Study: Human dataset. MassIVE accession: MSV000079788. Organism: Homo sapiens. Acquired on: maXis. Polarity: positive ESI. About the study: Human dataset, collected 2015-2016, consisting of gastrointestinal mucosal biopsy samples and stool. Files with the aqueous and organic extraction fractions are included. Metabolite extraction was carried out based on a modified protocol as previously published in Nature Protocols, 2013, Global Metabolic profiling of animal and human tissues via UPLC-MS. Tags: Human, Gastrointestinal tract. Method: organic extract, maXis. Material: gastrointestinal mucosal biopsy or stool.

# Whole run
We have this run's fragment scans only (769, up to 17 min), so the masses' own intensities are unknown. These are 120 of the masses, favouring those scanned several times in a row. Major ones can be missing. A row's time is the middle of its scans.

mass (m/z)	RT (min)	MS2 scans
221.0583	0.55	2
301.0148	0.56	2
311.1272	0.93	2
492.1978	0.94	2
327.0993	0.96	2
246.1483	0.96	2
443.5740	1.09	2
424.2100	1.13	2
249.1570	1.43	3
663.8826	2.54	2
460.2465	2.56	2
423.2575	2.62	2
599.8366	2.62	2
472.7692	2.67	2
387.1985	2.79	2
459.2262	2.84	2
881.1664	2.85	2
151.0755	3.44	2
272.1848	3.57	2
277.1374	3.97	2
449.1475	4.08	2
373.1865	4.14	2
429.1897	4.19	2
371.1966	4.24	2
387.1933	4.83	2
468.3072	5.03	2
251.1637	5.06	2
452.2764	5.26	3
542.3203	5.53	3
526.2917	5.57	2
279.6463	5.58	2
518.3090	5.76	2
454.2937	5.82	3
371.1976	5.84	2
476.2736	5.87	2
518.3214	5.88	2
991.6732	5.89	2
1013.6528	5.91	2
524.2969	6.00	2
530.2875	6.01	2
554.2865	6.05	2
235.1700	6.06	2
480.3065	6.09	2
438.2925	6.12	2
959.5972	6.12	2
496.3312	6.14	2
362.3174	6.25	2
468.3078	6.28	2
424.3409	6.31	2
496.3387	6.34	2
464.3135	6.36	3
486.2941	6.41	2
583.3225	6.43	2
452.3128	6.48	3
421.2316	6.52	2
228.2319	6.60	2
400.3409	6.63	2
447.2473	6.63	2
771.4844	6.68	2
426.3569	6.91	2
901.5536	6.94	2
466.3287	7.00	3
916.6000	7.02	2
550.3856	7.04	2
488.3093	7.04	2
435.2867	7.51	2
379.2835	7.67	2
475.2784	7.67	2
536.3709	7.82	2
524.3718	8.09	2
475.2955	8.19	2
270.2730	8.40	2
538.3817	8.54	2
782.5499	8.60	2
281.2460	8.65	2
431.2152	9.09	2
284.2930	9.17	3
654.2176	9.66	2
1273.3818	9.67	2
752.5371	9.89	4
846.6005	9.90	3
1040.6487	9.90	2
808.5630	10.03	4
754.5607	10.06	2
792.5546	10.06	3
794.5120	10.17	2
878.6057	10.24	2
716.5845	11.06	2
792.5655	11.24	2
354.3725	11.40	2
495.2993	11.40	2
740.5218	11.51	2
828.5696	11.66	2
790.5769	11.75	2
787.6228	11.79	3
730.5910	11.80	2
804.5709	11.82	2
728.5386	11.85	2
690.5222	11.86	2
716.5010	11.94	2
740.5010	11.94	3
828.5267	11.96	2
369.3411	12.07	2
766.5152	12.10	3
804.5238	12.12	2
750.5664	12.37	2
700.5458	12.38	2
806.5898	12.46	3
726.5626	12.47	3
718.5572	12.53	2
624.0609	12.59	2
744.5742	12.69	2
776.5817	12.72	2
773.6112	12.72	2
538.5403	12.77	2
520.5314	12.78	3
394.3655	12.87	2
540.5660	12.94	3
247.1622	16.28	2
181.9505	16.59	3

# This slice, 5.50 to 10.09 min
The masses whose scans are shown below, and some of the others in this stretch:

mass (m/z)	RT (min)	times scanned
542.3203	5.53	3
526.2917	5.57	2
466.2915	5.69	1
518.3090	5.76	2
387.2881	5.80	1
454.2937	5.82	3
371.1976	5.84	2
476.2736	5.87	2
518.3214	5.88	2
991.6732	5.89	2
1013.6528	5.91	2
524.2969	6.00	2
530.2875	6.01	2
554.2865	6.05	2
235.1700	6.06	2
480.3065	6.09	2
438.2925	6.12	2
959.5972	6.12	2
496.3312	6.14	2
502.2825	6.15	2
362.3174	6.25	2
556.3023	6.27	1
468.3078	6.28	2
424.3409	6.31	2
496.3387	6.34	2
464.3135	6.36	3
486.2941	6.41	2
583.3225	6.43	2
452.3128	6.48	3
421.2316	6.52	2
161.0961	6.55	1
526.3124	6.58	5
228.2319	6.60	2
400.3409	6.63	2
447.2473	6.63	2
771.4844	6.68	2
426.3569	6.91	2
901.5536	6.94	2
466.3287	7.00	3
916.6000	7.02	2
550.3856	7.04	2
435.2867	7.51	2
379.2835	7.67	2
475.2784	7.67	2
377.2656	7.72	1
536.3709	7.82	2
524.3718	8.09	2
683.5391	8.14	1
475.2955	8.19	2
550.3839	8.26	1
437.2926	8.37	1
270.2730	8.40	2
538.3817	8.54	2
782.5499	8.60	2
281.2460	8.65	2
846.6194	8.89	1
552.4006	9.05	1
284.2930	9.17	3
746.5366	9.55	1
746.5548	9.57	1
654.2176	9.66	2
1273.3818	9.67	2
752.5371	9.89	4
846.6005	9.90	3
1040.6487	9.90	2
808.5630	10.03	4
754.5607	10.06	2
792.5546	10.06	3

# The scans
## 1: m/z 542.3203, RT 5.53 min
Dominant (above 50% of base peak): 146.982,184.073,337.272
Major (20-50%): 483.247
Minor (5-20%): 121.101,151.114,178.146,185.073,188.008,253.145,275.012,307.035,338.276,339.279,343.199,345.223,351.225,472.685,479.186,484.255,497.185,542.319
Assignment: Ion formula probably C28H49NO7P+. Estimated probability 0.66. Class: Glycerophospholipids.
Annotated peaks:
542.319 precursor
483.247 C25H40O7P+
345.223 C25H29O+
337.272 C21H37O3+
253.145 C14H21O4+
184.073 C5H15NO4P+
121.101 C9H13+

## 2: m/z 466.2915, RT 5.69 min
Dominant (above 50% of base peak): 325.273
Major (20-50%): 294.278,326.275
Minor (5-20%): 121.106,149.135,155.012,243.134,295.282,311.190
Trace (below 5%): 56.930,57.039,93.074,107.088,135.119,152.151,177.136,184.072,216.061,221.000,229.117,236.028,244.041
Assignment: lysophosphatidylethanolamine; LPE 17:1; C22H44NO7P; [M+H]+. Double-bond position and branching are not determined.
Annotated peaks:
325.273 C20H37O3+
294.278 C19H36NO+

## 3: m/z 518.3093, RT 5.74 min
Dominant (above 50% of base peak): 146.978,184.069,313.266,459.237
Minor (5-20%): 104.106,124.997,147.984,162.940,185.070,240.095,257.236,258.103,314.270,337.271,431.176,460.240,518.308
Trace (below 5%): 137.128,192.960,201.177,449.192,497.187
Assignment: Neutral losses: C3H9N to 459.237. Small ions: 104.106 C5H14NO+.

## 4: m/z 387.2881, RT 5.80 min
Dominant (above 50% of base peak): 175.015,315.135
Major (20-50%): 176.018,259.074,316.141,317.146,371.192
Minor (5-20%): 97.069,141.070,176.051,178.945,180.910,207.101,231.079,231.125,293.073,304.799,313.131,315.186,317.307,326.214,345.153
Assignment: Ion formula probably C25H39O3+. May be an in-source fragment. Much of the strong signal is not assigned to this ion.

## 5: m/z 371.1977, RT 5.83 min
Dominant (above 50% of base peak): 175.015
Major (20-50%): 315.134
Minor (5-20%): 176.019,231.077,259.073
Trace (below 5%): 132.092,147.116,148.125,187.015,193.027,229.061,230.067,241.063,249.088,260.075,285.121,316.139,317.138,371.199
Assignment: C19H32O5P+; most likely C19H31O5P as [M+H]+. No structure assigned. Estimated probability 0.75.
Annotated peaks:
371.199 precursor
315.134 C15H24O5P+
259.073 C11H16O5P+
231.077 C10H16O4P+
175.015 C6H8O4P+
Structure candidates for C19H31O5P [M+H]+, most likely first:
0.15 CC1(CO)COP(=O)(Oc2ccc(C(C)(C)C)cc2C(C)(C)C)OC1 (in silico)
0.85 not listed

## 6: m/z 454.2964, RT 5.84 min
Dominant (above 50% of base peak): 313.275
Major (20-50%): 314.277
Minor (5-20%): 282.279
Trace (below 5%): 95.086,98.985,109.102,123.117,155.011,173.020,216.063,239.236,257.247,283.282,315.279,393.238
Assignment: Tentatively the lipid LPE 16:0 (C21H44NO7P, [M+H]+). Estimated probability 0.50.
Annotated peaks:
313.275 C19H37O3+
282.279 C18H36NO+
155.011 C3H8O5P+

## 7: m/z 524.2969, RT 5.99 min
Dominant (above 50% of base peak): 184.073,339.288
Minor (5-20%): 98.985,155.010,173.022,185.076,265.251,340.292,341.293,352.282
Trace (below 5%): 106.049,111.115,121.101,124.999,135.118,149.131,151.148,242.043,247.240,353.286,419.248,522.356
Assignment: Tentatively the lipid LPS 18:1 (C24H46NO9P, [M+H]+). Estimated probability 0.63.
Annotated peaks:
339.288 C21H39O3+
265.251 C18H33O+
184.073 C5H15NO4P+
173.022 C3H10O6P+
155.010 C3H8O5P+
124.999 C2H6O4P+
121.101 C9H13+
106.049 C3H8NO3+
98.985 H4O4P+

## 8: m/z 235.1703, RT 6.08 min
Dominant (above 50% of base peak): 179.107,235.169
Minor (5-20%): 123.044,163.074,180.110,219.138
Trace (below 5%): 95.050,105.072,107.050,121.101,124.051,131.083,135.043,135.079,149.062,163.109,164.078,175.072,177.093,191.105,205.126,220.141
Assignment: Likely 3,5-Ditert-butyl-4-hydroxybenzaldehyde, CC(C)(C)c1cc(C=O)cc(C(C)(C)C)c1O (C15H22O2, [M+H]+). Estimated probability 0.89.
Annotated peaks:
235.169 precursor
219.138 C14H19O2+
179.107 C11H15O2+ (piece *c1cc(C=O)cc(C(C)(C)C)c1O)
163.074 C10H11O2+
123.044 C7H7O2+
Structure candidates for C15H22O2 [M+H]+, most likely first:
0.89 3,5-Ditert-butyl-4-hydroxybenzaldehyde, CC(C)(C)c1cc(C=O)cc(C(C)(C)C)c1O
0.05 3,5-Di-tert-butylsalicylaldehyde, CC(C)(C)c1cc(C=O)c(O)c(C(C)(C)C)c1
0.06 not listed

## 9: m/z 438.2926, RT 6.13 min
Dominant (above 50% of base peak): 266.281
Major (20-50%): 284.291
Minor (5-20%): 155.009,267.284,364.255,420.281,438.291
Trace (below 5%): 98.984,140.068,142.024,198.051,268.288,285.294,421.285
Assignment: Ion formula probably C21H45NO6P+. This scan alone may not settle the call.

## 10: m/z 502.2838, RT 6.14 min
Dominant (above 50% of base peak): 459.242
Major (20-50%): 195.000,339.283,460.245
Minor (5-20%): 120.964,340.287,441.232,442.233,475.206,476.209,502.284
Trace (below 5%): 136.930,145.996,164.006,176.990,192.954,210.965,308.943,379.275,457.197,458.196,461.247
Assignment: Composition C23H46NNaO7P+; not identified further. Much of the strong signal is not assigned to this ion.

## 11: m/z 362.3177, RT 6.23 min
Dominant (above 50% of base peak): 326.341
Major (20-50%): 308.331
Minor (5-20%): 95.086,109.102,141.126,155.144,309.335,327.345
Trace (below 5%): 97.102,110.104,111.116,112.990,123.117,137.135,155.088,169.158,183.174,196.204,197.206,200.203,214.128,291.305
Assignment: Ion formula probably C21H45ClNO+. Estimated probability 0.59.
Annotated peaks:
326.341 C21H44NO+
308.331 C21H42N+
155.144 C10H19O+
141.126 C9H17O+
109.102 C8H13+
97.102 C7H13+
95.086 C7H11+

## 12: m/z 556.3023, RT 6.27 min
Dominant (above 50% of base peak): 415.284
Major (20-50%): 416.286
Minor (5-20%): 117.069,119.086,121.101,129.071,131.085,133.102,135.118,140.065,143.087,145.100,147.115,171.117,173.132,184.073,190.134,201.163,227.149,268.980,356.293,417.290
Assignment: Composition C28H47NO8P+; not identified further. Estimated probability 0.97.
Annotated peaks:
415.284 C26H39O4+
201.163 C15H21+
184.073 C5H15NO4P+
173.132 C13H17+
171.117 C13H15+
145.100 C11H13+
135.118 C10H15+
133.102 C10H13+
131.085 C10H11+
129.071 C10H9+
121.101 C9H13+
119.086 C9H11+
117.069 C9H9+

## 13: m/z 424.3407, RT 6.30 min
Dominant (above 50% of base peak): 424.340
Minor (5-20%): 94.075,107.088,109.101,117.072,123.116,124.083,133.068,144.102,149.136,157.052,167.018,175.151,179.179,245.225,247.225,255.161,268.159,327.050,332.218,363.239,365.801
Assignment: Ion formula probably C25H46NO4+.

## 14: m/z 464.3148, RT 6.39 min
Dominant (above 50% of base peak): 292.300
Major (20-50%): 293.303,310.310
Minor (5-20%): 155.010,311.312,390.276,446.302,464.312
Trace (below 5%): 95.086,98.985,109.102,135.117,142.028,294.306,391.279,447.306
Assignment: Composition C23H47NO6P+; not identified further. Estimated probability 0.97. Class: Glycerophospholipids. This scan alone may not settle the call.
Annotated peaks:
464.312 precursor
446.302 C23H45NO5P+
390.276 C20H41NO4P+
310.310 C20H40NO+
292.300 C20H38N+
155.010 C3H8O5P+

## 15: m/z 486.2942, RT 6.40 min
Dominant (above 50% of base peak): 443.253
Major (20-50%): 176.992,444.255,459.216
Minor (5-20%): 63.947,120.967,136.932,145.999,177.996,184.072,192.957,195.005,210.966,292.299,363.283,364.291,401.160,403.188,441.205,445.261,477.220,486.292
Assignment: Tentatively the lipid LPE O-18:2 (C23H46NO6P, [M+Na]+). Estimated probability 0.59.
Annotated peaks:
486.292 precursor
443.253 C21H41NaO6P+
176.992 C3H7NaO5P+
145.999 C2H6NNaO3P+

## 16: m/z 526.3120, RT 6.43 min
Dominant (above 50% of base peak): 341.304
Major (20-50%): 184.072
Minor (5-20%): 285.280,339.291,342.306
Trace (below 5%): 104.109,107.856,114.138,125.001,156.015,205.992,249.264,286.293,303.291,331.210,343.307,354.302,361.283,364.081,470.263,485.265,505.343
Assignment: Composition C24H49NO9P+; not identified further. Estimated probability 1.00. Class: Glycerophospholipids.
Annotated peaks:
341.304 C21H41O3+
339.291 C21H39O3+
285.280 C18H37O2+

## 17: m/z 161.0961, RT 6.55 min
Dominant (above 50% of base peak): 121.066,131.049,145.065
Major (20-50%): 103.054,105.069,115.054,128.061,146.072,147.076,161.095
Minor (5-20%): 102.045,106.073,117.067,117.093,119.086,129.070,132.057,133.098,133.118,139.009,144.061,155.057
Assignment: Composition C11H13O+; not identified further. Estimated probability 1.00.
Annotated peaks:
161.095 precursor
145.065 C10H9O+
131.049 C9H7O+
129.070 C10H9+
121.066 C8H9O+
119.086 C9H11+
115.054 C9H7+
105.069 C8H9+
103.054 C8H7+

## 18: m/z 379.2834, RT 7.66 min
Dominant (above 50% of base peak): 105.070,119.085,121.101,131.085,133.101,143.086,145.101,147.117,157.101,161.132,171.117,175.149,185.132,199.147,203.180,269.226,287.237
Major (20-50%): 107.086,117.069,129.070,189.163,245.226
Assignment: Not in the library, but it fragments like MG 18:3 offset by +26.0157 = +C2H2. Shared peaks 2, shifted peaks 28. Formula C23H38O4, [M+H]+. The scaffold is a hypothesis.
Annotated peaks:
287.237 C20H31O+
269.226 C20H29+
203.180 C15H23+
199.147 C15H19+
189.163 C14H21+
185.132 C14H17+
175.149 C13H19+
171.117 C13H15+
161.132 C12H17+
157.101 C12H13+
147.117 C11H15+
145.101 C11H13+
143.086 C11H11+
133.101 C10H13+
131.085 C10H11+
121.101 C9H13+
119.085 C9H11+
117.069 C9H9+
107.086 C8H11+
105.070 C8H9+

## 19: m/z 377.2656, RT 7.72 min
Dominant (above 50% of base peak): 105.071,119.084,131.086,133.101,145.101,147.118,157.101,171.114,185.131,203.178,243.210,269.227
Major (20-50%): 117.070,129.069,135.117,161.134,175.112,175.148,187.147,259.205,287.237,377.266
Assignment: Small ions: 161.134 C12H17+, 157.101 C12H13+, 147.118 C11H15+, 145.101 C11H13+, 135.117 C10H15+, 131.086 C10H11+, 117.070 C9H9+, 105.071 C8H9+.

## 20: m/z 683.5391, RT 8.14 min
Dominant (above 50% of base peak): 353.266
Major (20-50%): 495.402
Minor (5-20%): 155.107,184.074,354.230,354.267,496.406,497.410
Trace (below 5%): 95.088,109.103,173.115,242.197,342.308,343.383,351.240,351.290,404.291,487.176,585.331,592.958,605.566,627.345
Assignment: Ion formula probably C38H76NaO8+. This spectrum alone may not be enough to confirm it. Estimated probability 0.75.
Annotated peaks:
495.402 C28H56NaO5+
351.240 C17H35O7+
155.107 C9H15O2+
109.103 C8H13+

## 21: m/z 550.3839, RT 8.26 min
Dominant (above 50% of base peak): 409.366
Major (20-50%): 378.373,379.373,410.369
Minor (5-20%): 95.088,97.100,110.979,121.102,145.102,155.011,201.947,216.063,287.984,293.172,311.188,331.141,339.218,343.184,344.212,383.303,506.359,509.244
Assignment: Lipid: LPE 23:1 (C28H56NO7P, [M+H]+).
Annotated peaks:
506.359 C26H53NO6P+
409.366 C26H49O3+
378.373 C25H48NO+
216.063 C5H15NO6P+
155.011 C3H8O5P+
145.102 C11H13+
121.102 C9H13+
97.100 C7H13+

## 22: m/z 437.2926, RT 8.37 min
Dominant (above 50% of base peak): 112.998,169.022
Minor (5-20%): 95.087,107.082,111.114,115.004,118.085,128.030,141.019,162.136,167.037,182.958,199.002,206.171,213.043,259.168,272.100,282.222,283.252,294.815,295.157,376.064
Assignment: Small ions: 118.085 C5H12NO2+, 95.087 C7H11+.

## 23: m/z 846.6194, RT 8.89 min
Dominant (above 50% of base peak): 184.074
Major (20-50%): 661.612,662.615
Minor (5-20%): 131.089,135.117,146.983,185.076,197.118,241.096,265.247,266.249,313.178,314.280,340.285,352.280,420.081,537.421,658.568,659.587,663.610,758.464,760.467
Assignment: Lipid PS 40:1 (C46H88NO10P, [M+H]+); chains and positions are not fixed. Estimated probability 0.92.
Annotated peaks:
663.610 C39H84O5P+
661.612 C43H81O4+
340.285 C20H38NO3+
266.249 C17H32NO+
197.118 C11H17O3+
184.074 C5H15NO4P+
146.983 C4H4O4P+
135.117 C10H15+

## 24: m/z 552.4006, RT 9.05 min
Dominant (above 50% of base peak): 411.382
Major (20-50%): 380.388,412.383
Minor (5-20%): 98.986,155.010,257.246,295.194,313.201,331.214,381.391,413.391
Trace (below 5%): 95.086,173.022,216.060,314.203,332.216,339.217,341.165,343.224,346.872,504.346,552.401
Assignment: Level 3: LPE 23:0 | C28H58NO7P | [M+H]+.
Annotated peaks:
552.401 precursor
504.346 C26H51NO6P+
411.382 C26H51O3+
380.388 C25H50NO+
257.246 C16H33O2+
155.010 C3H8O5P+
95.086 C7H11+

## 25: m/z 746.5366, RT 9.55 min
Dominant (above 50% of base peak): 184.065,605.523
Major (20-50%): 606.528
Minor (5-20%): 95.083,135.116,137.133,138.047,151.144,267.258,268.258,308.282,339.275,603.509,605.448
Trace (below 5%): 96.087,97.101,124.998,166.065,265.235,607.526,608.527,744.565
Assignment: Neutral losses: C2H8NO4P to 605.523. Small ions: 137.133 C10H17+.

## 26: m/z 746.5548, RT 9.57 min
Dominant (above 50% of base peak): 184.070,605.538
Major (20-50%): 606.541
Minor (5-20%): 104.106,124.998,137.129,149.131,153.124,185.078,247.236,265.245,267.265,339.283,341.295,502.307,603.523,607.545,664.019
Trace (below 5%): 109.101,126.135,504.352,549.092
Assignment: Neutral losses: C2H8NO4P to 605.538. Small ions: 104.106 C5H14NO+.

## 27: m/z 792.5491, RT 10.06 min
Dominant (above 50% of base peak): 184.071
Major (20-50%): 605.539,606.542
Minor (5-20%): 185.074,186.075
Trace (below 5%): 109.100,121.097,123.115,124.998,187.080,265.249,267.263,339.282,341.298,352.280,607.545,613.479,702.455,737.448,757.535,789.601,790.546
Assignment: Composition C45H79NO8P+; not identified further. This scan alone may not settle the call.

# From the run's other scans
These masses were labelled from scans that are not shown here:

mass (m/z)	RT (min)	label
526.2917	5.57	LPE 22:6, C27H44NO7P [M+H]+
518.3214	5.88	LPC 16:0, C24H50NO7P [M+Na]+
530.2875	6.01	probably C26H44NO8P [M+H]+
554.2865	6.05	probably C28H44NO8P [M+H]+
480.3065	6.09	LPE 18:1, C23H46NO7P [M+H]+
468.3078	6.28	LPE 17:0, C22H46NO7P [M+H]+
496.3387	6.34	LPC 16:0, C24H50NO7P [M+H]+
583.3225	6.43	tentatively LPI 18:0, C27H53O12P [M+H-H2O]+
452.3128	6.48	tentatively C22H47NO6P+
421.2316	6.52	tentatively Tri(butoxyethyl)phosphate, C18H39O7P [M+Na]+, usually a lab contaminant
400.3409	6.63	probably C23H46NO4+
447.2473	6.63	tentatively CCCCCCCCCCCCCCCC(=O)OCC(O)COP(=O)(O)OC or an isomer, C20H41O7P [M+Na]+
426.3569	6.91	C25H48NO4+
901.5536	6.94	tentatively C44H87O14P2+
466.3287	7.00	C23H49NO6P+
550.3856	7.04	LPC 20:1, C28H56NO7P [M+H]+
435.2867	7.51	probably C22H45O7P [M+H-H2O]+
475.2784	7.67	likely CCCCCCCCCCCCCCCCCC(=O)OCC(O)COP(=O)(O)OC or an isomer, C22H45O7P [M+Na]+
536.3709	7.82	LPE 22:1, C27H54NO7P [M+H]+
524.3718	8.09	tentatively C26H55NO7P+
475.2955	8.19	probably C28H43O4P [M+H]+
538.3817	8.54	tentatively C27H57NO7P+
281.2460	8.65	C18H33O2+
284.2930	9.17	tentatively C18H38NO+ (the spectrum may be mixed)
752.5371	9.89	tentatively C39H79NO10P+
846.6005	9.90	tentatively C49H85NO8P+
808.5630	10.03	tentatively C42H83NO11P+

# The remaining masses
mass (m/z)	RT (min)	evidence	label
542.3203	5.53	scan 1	tentatively C28H49NO7P+
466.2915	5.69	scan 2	LPE 17:1, C22H44NO7P [M+H]+
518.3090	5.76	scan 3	not assigned
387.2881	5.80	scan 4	tentatively C25H39O3+ (the spectrum may be mixed)
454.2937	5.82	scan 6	tentatively LPE 16:0, C21H44NO7P [M+H]+
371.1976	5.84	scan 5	probably C19H31O5P [M+H]+
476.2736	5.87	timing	probably [M+Na]+ of the molecule that gives 454.2937 (tentatively LPE 16:0)
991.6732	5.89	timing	probably [2M+H]+ of the molecule that gives 518.3214 (LPC 16:0)
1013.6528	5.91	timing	probably [2M+Na]+ of the molecule that gives 518.3214 (LPC 16:0)
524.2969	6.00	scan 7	tentatively LPS 18:1, C24H46NO9P [M+H]+
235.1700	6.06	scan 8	likely 3,5-Ditert-butyl-4-hydroxybenzaldehyde, C15H22O2 [M+H]+, usually a lab contaminant
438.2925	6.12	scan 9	tentatively C21H45NO6P+
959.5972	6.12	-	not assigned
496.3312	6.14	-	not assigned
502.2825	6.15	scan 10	probably C23H46NNaO7P+ (the spectrum may be mixed)
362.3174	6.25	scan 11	tentatively C21H45ClNO+
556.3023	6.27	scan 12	C28H47NO8P+
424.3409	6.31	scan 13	tentatively C25H46NO4+
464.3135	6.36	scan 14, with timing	probably [M+H]+ of the molecule that gives 486.2941 (tentatively LPE O-18:2)
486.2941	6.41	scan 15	tentatively LPE O-18:2, C23H46NO6P [M+Na]+
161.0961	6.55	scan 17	C11H13O+
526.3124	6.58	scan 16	C24H49NO9P+
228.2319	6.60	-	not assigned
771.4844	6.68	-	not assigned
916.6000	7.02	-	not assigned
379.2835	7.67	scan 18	probably C23H38O4 [M+H]+
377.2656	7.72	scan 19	not assigned
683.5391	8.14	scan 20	tentatively C38H76NaO8+
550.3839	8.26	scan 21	LPE 23:1, C28H56NO7P [M+H]+
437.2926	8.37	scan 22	not assigned
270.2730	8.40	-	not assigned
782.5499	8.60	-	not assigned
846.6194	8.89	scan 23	PS 40:1, C46H88NO10P [M+H]+
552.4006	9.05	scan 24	LPE 23:0, C28H58NO7P [M+H]+
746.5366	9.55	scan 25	not assigned
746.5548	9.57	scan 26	not assigned
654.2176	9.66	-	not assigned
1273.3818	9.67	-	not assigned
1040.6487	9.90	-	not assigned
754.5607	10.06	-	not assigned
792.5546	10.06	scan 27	probably C45H79NO8P+

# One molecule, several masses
- At 5.82 min, 2 masses probably come from one molecule, tentatively LPE 16:0 (C21H44NO7P): 454.2937 [M+H]+ and 476.2736 [M+Na]+.
- At 5.88 min, 3 masses probably come from one molecule, LPC 16:0 (C24H50NO7P): 518.3214 [M+Na]+, 991.6732 [2M+H]+ and 1013.6528 [2M+Na]+.
- At 6.41 min, 2 masses probably come from one molecule, tentatively LPE O-18:2 (C23H46NO6P): 486.2941 [M+Na]+ and 464.3135 [M+H]+.